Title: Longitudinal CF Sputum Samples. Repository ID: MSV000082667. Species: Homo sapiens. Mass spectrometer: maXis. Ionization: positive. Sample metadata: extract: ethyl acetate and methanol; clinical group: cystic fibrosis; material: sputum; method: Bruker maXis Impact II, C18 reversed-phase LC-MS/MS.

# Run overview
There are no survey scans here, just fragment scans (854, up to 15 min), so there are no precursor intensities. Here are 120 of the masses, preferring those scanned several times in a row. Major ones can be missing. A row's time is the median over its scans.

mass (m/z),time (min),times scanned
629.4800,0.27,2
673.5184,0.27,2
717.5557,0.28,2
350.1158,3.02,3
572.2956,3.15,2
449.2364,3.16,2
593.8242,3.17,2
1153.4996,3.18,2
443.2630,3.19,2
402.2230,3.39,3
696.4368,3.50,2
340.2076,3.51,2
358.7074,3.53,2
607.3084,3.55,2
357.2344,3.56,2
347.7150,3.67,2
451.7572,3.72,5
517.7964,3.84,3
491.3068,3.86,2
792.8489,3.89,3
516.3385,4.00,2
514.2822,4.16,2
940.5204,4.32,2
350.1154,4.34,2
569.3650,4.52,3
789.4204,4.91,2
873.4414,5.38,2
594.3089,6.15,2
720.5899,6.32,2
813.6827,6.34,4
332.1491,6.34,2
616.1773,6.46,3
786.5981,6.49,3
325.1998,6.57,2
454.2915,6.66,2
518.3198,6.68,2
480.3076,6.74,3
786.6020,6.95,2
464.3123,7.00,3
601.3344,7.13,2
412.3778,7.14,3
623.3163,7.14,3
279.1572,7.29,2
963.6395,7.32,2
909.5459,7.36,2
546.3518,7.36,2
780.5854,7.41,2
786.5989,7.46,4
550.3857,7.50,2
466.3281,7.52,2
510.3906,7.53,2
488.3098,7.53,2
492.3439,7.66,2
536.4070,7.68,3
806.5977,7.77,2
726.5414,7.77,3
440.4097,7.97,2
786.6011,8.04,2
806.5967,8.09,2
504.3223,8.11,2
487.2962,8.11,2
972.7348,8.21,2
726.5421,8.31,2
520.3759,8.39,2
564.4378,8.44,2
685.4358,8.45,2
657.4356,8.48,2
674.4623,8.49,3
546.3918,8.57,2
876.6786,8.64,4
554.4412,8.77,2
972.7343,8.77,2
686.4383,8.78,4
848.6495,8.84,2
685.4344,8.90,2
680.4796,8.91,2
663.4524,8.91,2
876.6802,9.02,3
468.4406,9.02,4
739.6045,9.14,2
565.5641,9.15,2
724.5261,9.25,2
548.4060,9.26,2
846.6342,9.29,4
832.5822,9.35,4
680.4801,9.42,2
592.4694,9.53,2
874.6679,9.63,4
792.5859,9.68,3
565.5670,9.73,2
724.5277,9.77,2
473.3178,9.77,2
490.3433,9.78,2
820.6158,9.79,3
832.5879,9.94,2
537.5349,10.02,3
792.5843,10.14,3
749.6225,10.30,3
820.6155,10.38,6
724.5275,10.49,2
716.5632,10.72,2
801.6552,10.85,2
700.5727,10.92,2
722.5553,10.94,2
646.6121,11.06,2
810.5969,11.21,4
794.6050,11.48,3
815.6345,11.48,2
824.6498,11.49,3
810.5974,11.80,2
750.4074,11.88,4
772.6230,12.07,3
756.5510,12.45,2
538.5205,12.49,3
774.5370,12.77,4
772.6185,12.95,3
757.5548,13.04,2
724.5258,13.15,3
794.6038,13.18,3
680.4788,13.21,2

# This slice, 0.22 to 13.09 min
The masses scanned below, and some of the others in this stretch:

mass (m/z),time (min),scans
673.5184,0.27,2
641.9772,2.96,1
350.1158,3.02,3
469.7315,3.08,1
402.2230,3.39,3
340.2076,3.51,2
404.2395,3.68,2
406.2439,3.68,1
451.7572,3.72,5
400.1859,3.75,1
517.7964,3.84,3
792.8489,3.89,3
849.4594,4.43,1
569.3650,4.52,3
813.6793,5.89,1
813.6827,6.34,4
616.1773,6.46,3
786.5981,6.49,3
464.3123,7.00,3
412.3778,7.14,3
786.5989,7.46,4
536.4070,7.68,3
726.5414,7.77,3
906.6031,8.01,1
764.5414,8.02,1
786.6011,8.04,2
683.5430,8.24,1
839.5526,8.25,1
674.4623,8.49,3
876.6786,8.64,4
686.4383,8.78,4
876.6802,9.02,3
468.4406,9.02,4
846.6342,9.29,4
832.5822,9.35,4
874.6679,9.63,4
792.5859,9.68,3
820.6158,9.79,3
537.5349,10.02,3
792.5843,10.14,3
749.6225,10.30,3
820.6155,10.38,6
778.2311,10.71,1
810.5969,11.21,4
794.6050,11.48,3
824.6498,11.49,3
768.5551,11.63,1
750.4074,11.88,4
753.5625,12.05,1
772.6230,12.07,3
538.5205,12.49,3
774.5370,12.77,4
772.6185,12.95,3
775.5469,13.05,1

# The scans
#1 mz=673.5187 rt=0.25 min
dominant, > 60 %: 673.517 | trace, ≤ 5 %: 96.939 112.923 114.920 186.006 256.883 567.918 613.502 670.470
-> Likely inorganic or metal-containing ion. Estimated probability 0.65.

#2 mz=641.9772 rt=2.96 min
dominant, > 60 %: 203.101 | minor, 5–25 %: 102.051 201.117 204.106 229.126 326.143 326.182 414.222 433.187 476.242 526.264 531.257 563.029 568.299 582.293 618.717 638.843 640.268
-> Formula: undetermined. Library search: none.

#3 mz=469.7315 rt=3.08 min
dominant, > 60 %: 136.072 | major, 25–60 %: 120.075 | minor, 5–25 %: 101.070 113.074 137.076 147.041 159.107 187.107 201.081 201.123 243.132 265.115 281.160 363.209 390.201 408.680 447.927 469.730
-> Fragments with one fitting formula: 101.070 C4H9N2O+. Formula: undetermined. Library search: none.

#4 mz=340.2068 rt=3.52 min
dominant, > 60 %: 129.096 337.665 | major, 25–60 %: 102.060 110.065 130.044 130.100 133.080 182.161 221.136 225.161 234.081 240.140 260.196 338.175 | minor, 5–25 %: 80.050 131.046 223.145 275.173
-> Fragments with one fitting formula: 80.050 C5H6N+. Formula: undetermined. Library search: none.

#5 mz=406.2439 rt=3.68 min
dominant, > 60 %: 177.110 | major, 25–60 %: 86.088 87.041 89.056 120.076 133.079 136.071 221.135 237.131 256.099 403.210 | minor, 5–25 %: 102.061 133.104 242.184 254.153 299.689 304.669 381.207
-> Ion formula probably C20H32N5O4+.

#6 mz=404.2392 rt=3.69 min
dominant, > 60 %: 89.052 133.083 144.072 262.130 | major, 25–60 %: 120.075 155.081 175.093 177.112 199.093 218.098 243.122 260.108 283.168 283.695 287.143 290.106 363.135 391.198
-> Fragments with one fitting formula: 155.081 C7H11N2O2+. Formula: undetermined. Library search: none.

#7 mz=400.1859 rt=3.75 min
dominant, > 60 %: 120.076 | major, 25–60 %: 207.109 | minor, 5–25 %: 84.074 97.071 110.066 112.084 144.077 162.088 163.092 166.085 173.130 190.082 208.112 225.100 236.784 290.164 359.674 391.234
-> Ion C21H26N3O5+, likely [M+H]+ of C21H25N3O5; structure open. Estimated probability 0.83.
Fragment ions:
120.076 C3H10N3O2+
144.077 C5H10N3O2+
162.088 C5H12N3O3+
166.085 C9H12NO2+
190.082 C6H12N3O4+
290.164 C19H20N3+
Possible structures for C21H25N3O5 [M+H]+ (probability):
21% Ser-Phe-Phe, NC(CO)C(=O)NC(Cc1ccccc1)C(=O)NC(Cc1ccccc1)C(=O)O
12% Phe-Ser-Phe, NC(Cc1ccccc1)C(=O)NC(CO)C(=O)NC(Cc1ccccc1)C(=O)O
6% Phe-Phe-Ser, NC(Cc1ccccc1)C(=O)NC(Cc1ccccc1)C(=O)NC(CO)C(=O)O
3% Ala-Tyr-Phe, CC(N)C(=O)NC(Cc1ccc(O)cc1)C(=O)NC(Cc1ccccc1)C(=O)O
3% NCC(O)C(=O)NC(Cc1ccccc1)C(=O)NC(Cc1ccccc1)C(=O)O
55% none of these

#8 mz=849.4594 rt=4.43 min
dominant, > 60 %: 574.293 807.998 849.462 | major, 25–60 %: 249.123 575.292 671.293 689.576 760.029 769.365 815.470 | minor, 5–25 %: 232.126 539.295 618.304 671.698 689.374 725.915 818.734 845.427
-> Mass differences fit H2S to 815.470. Formula: undetermined. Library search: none.

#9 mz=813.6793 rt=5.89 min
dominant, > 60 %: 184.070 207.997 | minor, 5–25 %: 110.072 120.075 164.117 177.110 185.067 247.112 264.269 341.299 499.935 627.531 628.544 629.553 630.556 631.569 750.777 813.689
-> Ion formula probably C47H94N2O6P+. This scan alone may not settle the call.

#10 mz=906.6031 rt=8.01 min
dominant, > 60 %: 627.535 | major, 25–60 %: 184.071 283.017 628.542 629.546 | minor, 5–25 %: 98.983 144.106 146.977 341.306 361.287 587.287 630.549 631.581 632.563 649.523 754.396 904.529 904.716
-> Ion formula probably C47H89NO13P+. Estimated probability 0.75.
Fragment ions:
341.306 C24H39N+•
361.287 C27H37+
631.581 C45H75O+
649.523 C36H73O9+

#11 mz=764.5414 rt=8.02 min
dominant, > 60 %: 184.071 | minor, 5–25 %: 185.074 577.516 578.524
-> Ion formula probably C40H79NO10P+. This spectrum alone may not be enough to confirm it.

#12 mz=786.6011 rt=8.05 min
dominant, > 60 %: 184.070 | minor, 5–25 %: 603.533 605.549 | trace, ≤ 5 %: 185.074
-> Composition C44H85NO8P+; not identified further.

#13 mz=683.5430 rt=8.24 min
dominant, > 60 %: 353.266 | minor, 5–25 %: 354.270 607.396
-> Composition C38H76NaO8+; not identified further. This scan alone may not settle the call. Estimated probability 0.95.
Fragment ions:
353.266 C19H38NaO4+

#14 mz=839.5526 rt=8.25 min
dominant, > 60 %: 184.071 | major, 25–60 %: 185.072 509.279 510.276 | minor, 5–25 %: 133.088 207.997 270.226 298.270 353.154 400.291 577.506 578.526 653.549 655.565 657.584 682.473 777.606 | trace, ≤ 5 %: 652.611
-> Ion formula probably C45H80N2O10P+.

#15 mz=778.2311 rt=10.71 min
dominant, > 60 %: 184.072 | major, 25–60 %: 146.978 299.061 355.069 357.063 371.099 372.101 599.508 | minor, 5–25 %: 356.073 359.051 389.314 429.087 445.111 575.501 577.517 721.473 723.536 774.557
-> Likely siloxane background ion. This scan alone may not settle the call. Estimated probability 0.89.

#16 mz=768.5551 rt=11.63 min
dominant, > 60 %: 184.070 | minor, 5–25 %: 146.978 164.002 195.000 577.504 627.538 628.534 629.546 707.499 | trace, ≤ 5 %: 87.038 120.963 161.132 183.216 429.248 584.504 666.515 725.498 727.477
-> Ion formula probably C43H79NO8P+. This scan alone may not settle the call.

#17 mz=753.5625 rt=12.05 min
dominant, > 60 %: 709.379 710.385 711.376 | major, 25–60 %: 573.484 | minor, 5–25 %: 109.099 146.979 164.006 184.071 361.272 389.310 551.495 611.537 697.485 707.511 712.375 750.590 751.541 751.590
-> Ion formula probably C43H79NO7P+. The selected precursor is its M+1 isotope peak.

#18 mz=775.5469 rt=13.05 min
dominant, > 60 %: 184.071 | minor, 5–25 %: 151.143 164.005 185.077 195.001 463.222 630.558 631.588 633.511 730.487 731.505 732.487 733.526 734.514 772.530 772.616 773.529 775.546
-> Ion formula probably C45H77NO7P+. The selected precursor is its M+1 isotope peak.

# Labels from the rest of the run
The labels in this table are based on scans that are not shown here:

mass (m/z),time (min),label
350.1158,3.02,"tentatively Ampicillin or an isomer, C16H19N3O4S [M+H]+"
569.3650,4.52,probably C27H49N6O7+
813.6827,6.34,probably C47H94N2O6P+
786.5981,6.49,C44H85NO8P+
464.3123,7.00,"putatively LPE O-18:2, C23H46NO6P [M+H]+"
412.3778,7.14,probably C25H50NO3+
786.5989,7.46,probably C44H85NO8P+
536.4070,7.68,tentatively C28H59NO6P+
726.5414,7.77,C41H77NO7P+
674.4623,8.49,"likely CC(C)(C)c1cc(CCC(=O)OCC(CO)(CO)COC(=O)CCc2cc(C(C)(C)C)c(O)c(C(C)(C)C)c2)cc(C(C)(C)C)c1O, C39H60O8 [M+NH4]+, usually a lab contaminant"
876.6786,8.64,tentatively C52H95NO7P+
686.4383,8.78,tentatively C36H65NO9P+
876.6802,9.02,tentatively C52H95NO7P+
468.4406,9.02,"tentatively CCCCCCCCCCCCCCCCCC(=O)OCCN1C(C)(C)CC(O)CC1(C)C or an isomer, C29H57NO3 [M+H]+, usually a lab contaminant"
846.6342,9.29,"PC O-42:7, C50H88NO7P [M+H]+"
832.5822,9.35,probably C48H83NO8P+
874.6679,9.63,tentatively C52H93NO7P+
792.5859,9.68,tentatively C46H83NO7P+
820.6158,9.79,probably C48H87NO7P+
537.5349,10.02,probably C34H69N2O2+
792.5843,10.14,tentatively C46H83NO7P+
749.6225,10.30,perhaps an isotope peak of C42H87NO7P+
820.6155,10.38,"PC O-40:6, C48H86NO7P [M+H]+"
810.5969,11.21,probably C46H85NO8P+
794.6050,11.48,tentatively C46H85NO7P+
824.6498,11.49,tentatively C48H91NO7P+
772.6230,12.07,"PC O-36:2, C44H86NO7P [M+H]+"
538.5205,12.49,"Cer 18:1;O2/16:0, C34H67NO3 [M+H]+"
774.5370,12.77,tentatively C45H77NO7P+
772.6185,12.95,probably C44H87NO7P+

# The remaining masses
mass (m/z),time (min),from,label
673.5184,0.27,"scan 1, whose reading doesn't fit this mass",unassigned
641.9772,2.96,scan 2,unassigned
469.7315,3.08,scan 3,unassigned
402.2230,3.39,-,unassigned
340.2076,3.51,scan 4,unassigned
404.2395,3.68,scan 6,unassigned
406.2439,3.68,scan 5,tentatively C20H32N5O4+
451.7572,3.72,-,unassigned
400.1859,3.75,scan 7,probably C21H25N3O5 [M+H]+
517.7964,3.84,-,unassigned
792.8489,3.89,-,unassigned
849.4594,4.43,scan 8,unassigned
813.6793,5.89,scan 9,tentatively C47H94N2O6P+
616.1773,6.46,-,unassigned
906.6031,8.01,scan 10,tentatively C47H89NO13P+
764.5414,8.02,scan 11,tentatively C40H79NO10P+
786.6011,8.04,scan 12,probably C44H85NO8P+
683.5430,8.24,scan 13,probably C38H76NaO8+
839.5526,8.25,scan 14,tentatively C45H80N2O10P+
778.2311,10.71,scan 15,probably a siloxane background ion
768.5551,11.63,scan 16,tentatively C43H79NO8P+
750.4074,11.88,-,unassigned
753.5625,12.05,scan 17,perhaps an isotope peak of C43H79NO7P+
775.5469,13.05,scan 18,perhaps an isotope peak of C45H77NO7P+